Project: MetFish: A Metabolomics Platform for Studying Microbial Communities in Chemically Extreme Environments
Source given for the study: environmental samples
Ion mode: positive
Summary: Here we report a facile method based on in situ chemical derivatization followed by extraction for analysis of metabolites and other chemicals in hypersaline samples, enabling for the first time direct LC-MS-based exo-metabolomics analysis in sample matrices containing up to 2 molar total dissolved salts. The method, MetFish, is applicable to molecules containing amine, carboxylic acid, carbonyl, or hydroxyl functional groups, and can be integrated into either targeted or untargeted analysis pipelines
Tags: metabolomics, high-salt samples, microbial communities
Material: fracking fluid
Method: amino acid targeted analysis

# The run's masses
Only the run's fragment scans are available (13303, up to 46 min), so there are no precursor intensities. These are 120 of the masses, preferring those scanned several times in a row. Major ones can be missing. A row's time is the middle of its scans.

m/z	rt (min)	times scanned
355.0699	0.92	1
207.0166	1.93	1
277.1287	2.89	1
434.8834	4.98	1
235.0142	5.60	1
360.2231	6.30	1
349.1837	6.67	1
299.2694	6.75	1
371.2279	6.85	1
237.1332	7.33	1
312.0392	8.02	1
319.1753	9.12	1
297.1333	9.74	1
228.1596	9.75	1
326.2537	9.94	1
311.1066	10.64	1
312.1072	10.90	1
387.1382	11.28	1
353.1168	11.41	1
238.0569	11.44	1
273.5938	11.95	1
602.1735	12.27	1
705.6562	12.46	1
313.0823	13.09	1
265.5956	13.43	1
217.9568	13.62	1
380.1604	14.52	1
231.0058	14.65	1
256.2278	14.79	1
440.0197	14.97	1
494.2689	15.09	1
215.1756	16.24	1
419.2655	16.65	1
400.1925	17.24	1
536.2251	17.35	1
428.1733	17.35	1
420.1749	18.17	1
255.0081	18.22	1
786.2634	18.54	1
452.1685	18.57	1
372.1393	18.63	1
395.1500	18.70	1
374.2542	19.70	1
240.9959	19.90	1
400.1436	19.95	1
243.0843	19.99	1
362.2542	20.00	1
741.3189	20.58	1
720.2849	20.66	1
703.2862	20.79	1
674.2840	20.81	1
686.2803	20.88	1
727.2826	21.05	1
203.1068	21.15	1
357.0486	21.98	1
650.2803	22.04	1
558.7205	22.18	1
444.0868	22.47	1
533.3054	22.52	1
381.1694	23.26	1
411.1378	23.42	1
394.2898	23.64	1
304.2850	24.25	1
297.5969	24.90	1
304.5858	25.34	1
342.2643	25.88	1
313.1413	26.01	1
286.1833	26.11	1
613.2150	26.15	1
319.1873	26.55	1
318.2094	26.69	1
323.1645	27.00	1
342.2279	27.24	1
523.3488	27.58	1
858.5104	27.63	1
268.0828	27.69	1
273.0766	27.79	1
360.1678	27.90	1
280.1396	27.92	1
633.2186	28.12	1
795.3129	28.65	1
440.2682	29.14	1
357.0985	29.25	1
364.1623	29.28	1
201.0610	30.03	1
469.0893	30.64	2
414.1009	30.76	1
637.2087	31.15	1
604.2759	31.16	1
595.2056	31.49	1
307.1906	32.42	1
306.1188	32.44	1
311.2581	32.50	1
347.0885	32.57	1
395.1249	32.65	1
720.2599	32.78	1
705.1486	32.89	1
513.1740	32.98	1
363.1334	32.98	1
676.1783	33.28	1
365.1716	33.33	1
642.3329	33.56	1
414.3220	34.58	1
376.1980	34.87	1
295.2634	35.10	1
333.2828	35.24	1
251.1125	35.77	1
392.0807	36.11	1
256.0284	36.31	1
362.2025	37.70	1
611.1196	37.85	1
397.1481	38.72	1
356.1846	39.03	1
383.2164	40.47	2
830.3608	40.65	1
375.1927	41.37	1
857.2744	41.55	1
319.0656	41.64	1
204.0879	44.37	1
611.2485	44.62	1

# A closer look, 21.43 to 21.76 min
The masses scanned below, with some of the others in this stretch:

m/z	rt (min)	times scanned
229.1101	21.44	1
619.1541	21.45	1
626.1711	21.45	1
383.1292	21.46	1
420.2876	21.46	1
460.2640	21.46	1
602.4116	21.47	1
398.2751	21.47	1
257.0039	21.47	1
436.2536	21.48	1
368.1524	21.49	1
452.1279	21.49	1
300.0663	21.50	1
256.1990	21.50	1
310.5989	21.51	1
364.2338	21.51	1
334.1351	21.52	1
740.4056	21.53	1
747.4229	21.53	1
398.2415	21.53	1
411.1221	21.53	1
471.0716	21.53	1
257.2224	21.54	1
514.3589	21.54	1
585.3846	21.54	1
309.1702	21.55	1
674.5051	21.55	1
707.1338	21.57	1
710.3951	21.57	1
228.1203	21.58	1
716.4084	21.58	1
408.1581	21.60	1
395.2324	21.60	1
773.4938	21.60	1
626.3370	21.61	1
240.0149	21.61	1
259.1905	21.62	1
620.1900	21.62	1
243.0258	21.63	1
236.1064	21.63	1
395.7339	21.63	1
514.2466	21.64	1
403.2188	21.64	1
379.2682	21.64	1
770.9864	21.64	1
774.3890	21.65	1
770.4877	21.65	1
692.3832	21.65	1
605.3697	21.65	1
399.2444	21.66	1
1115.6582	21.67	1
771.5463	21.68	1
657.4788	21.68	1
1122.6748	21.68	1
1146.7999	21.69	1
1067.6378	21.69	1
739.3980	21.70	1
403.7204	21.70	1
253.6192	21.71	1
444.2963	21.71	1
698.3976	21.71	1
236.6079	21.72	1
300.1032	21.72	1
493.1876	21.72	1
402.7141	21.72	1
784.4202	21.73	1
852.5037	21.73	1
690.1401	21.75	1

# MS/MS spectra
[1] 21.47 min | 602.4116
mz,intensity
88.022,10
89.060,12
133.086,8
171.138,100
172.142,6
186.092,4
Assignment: Tentatively CCCCCCCC(=O)OCCOCCOCCOCCOCCOCCOCCOCCOCCOCCO (C28H56O12, [M+NH4]+).
Assigned peaks:
- m/z 89.060 C4H9O2+
- m/z 133.086 C6H13O3+
- m/z 171.138 C10H19O2+
Candidates for C28H56O12 [M+NH4]+, with the chance of each:
- 57% CCCCCCCC(=O)OCCOCCOCCOCCOCCOCCOCCOCCOCCOCCO
- 19% CCCCC(CC)C(=O)OCCOCCOCCOCCOCCOCCOCCOCCOCCOCCO
- 24% other

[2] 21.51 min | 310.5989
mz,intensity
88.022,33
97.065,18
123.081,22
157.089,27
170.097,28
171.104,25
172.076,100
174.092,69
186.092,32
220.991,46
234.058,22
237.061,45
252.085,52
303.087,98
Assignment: Fragments with one fitting formula: 97.065 C6H9O+. No formula scored well. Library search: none.

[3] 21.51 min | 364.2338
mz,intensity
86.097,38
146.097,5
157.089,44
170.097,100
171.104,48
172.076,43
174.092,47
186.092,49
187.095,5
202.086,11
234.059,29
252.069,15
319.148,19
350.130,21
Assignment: Formula candidates: C17H34NO7+ 0.67; C18H38NO2S2+ 0.19. Assuming C17H34NO7+: assigned product ions: 186.092 C12H12NO+, 172.076 C11H10NO+. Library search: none.

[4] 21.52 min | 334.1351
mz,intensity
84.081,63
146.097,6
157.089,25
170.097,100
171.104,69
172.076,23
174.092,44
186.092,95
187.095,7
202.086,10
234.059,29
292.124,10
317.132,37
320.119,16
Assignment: Likely calcium adduct ion: CaC11H26N4O3S+.

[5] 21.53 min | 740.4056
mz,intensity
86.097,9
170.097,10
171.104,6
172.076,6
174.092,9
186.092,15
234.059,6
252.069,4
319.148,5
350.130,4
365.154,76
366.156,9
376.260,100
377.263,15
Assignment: Fragments with one fitting formula: 86.097 C5H12N+. No formula scored well. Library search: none.

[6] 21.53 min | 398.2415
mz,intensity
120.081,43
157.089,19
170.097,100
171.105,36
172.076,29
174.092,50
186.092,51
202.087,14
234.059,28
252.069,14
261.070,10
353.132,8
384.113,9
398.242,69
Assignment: [M+Na]+ of C21H33N3O3, probably CC(C)(C)C(=O)Nc1cc(NC(=O)C(C)(C)C)cc(NC(=O)C(C)(C)C)c1. This ion alone may not settle the call.
Assigned peaks:
- m/z 120.081 C8H10N+
- m/z 157.089 C11H11N+•
- m/z 172.076 C11H10NO+
- m/z 186.092 C12H12NO+
- m/z 202.087 C12H12NO2+
- m/z 398.242 C21H33N3NaO3+ (precursor)

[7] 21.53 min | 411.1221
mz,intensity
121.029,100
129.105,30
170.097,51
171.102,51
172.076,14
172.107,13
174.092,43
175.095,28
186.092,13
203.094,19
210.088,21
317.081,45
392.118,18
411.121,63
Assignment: No formula scored well. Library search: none.

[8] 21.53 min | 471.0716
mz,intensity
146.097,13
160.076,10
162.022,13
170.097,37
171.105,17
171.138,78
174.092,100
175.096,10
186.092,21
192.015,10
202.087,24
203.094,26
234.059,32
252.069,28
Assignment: Formula candidates: C18H19N2O11S+ 0.52. The first would be C18H18N2O11S as [M+H]+. Assuming C18H19N2O11S+: assigned product ions: 234.059 C12H12NO2S+, 202.087 C12H12NO2+, 192.015 C5H6NO7+, 186.092 C12H12NO+, 162.022 C5H8NO3S+, 160.076 C10H10NO+, 146.097 C10H12N+. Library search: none.

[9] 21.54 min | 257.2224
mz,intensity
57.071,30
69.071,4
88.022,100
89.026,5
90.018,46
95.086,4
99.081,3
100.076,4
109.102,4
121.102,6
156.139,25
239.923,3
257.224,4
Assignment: Fragments with one fitting formula: 121.102 C9H13+, 57.071 C4H9+. No formula scored well. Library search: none.

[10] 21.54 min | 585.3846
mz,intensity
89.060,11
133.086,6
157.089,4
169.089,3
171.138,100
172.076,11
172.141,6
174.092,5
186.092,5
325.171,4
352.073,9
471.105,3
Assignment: Comes out with scan 1, and the two masses fit one molecule, C28H56O12, as [M+NH4]+ there and [M+H]+ here. So this ion is probably C28H57O12+.
Assigned peaks:
- m/z 89.060 C4H9O2+
- m/z 133.086 C6H13O3+
- m/z 171.138 C10H19O2+

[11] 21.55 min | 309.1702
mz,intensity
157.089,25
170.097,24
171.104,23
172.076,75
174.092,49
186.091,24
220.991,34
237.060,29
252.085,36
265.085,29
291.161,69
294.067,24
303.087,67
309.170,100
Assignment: Precursor loses H2O to 291.161. No formula scored well. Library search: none.

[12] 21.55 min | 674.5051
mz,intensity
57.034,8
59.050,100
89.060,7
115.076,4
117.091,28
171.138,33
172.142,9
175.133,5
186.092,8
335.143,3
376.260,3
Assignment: [M+NH4]+ of C33H68O12, probably PPG (11), CC(O)COC(C)COC(C)COC(C)COC(C)COC(C)COC(C)COC(C)COC(C)COC(C)COC(C)CO. Class: Organooxygen compounds.
Assigned peaks:
- m/z 57.034 C3H5O+
- m/z 59.050 C3H7O+
- m/z 89.060 C4H9O2+
- m/z 117.091 C6H13O2+
- m/z 171.138 C10H19O2+
- m/z 175.133 C9H19O3+
- m/z 186.092 C12H12NO+
Candidates for C33H68O12 [M+NH4]+, with the chance of each:
- 84% PPG (11), CC(O)COC(C)COC(C)COC(C)COC(C)COC(C)COC(C)COC(C)COC(C)COC(C)COC(C)CO
- 16% other

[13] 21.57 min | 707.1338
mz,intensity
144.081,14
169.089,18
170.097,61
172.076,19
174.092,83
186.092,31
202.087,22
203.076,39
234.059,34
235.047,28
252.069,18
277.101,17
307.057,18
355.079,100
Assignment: Fragments with one fitting formula: 144.081 C10H10N+. No formula scored well. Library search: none.

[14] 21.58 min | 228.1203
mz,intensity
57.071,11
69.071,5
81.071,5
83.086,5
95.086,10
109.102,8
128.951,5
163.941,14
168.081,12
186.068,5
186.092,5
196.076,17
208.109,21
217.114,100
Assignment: Fragments with one fitting formula: 83.086 C6H11+, 69.071 C5H9+, 57.071 C4H9+. No formula scored well. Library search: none.

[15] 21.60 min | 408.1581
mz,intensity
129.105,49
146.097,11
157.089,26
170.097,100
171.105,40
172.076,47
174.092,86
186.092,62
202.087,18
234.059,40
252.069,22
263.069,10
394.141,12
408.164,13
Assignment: Best ion formula, uncertain: C19H26N3O5S+.
Assigned peaks:
- m/z 146.097 C10H12N+
- m/z 157.089 C11H11N+•
- m/z 172.076 C11H10NO+
- m/z 186.092 C12H12NO+
- m/z 202.087 C12H12NO2+
- m/z 234.059 C12H12NO2S+
- m/z 408.164 C19H26N3O5S+ (precursor)

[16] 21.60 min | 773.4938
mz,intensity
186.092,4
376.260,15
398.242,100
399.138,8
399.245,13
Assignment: Best ion formula, uncertain: C42H66N6NaO6+.

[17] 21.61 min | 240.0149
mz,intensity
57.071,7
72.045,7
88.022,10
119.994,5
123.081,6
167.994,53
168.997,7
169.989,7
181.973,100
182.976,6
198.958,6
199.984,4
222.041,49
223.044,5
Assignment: No formula scored well. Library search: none.

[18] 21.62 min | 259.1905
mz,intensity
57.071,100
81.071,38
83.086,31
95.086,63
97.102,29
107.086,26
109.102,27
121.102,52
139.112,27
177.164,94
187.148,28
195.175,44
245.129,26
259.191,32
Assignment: Tentatively Tetradecanedioic acid, O=C(O)CCCCCCCCCCCCC(=O)O or a related isomer (C14H26O4, [M+H]+). Class: Fatty Acyls.
Assigned peaks:
- m/z 57.071 C4H9+
- m/z 81.071 C6H9+
- m/z 83.086 C6H11+
- m/z 95.086 C7H11+
- m/z 97.102 C7H13+
- m/z 107.086 C8H11+
- m/z 109.102 C8H13+
- m/z 121.102 C9H13+
- m/z 139.112 C9H15O+
- m/z 177.164 C13H21+
- m/z 187.148 C14H19+
- m/z 195.175 C13H23O+ loss of CH2O2 + H2O
- m/z 259.191 C14H27O4+ (precursor)

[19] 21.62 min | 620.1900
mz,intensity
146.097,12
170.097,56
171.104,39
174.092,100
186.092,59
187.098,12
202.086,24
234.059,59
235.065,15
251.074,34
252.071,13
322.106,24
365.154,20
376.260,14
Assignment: Fragments with one fitting formula: 146.097 C10H12N+. No formula scored well. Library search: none.

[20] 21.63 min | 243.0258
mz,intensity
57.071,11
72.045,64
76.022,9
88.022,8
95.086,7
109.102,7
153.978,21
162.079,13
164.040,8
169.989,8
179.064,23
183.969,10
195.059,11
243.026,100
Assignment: Best ion formula, uncertain: C9H11N2O2S2+.
Assigned peaks:
- m/z 72.045 C3H6NO+
- m/z 76.022 C2H6NS+
- m/z 88.022 C3H6NS+
- m/z 95.086 C7H11+
- m/z 153.978 C6H4NS2+ loss of C3H7NO2
- m/z 162.079 C9H10N2O+•
- m/z 164.040 C8H8N2S+•
- m/z 179.064 C9H11N2S+ loss of O2S
- m/z 195.059 C9H11N2OS+ loss of OS
- m/z 243.026 C9H11N2O2S2+ (precursor)

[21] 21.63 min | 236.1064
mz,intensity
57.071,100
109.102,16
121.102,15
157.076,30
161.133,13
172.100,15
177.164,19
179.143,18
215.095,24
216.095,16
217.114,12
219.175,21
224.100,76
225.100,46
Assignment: Fragments with one fitting formula: 161.133 C12H17+, 121.102 C9H13+, 109.102 C8H13+, 57.071 C4H9+. No formula scored well. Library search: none.

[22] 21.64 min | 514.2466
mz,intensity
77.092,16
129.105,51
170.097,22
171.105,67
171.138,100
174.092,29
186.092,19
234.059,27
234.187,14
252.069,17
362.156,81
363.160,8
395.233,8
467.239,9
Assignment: No formula scored well. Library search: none.

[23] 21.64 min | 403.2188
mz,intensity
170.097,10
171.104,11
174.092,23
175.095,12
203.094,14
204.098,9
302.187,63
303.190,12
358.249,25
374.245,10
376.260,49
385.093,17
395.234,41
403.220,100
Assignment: No formula scored well. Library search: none.

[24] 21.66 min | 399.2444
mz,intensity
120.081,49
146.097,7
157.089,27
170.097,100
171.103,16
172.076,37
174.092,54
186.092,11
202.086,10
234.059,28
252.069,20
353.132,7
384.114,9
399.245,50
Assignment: Best ion formula, uncertain: C27H31N2O+.
Assigned peaks:
- m/z 120.081 C8H10N+
- m/z 146.097 C10H12N+
- m/z 157.089 C11H11N+•
- m/z 172.076 C11H10NO+
- m/z 186.092 C12H12NO+
- m/z 399.245 C27H31N2O+ (precursor)

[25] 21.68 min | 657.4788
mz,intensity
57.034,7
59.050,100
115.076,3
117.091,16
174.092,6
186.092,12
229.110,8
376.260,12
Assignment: Fragments with one fitting formula: 117.091 C6H13O2+, 59.050 C3H7O+, 57.034 C3H5O+. No formula scored well. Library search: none.

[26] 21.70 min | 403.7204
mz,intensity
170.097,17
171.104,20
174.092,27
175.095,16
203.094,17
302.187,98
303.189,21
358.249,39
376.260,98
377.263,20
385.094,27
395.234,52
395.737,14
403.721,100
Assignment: No formula scored well. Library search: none.

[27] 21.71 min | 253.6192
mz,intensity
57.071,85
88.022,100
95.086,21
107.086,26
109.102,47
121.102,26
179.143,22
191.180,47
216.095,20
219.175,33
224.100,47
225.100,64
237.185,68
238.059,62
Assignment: No formula scored well. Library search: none.

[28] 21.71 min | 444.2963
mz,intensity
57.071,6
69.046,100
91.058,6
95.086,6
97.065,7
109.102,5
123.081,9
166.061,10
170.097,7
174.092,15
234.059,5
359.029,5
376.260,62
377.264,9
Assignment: Best ion formula, uncertain: C23H42NO7+.

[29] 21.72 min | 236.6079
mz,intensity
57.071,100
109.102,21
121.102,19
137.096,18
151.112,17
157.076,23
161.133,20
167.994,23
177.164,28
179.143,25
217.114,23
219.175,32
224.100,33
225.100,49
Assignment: No formula scored well. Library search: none.

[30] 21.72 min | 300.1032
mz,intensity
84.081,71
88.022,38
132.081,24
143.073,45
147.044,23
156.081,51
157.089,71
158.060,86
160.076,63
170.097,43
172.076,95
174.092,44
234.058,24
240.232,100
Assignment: Fragments with one fitting formula: 132.081 C9H10N+, 84.081 C5H10N+. Often a marker: 84.081 (lysine or pipecolate immonium); isomers are possible. No formula scored well. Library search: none.

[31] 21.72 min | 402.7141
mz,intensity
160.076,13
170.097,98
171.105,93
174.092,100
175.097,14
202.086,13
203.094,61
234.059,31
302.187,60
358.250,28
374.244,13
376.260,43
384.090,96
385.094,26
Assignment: No formula scored well. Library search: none.

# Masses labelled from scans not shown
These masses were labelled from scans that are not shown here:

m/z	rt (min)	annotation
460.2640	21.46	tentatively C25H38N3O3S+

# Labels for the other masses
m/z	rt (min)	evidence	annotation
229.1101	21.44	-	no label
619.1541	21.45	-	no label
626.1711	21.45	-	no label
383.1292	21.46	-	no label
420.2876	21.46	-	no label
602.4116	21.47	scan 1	tentatively CCCCCCCC(=O)OCCOCCOCCOCCOCCOCCOCCOCCOCCOCCO, C28H56O12 [M+NH4]+, usually a lab contaminant
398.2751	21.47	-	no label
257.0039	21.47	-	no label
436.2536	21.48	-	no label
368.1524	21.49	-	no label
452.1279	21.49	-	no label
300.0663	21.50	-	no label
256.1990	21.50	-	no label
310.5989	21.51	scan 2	no label
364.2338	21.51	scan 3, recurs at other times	no label (perhaps background, or a peak's tail)
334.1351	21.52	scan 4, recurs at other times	probably a calcium adduct ion (perhaps background, or a peak's tail)
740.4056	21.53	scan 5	no label
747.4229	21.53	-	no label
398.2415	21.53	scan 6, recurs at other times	likely CC(C)(C)C(=O)Nc1cc(NC(=O)C(C)(C)C)cc(NC(=O)C(C)(C)C)c1, C21H33N3O3 [M+Na]+, usually a lab contaminant (perhaps background, or a peak's tail)
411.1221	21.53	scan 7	no label
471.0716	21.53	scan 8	no label
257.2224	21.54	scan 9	no label
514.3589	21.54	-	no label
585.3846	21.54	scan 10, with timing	probably [M+H]+ of the molecule that gives 602.4116 (tentatively CCCCCCCC(=O)OCCOCCOCCOCCOCCOCCOCCOCCOCCOCCO), usually a lab contaminant
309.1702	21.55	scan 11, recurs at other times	no label (perhaps background, or a peak's tail)
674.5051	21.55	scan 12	likely PPG (11), C33H68O12 [M+NH4]+, usually a lab contaminant
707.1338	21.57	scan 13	no label
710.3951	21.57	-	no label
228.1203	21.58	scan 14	no label
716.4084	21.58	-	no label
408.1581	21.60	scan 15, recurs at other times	tentatively C19H26N3O5S+ (perhaps background, or a peak's tail)
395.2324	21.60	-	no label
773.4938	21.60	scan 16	tentatively C42H66N6NaO6+
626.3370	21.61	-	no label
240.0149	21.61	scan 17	no label
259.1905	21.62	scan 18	tentatively Tetradecanedioic acid or an isomer, C14H26O4 [M+H]+
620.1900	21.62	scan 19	no label
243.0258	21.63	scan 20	tentatively C9H11N2O2S2+
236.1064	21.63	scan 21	no label
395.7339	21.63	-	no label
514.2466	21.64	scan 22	no label
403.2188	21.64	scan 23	no label
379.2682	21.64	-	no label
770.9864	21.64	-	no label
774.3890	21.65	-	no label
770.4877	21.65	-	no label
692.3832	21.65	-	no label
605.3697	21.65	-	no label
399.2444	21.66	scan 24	tentatively C27H31N2O+
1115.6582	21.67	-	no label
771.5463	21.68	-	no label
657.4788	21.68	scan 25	no label
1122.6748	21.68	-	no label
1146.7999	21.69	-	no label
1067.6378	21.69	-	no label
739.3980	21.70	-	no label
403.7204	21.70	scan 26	no label
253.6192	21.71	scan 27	no label
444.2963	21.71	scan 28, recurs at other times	tentatively C23H42NO7+ (perhaps background, or a peak's tail)
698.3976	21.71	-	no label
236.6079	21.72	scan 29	no label
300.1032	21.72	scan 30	no label
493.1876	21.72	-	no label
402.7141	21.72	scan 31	no label
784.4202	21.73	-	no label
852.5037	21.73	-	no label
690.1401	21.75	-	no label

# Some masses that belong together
- At 21.47 min, 2 masses probably come from one molecule, tentatively CCCCCCCC(=O)OCCOCCOCCOCCOCCOCCOCCOCCOCCOCCO (C28H56O12), usually a lab contaminant: 602.4116 [M+NH4]+ and 585.3846 [M+H]+.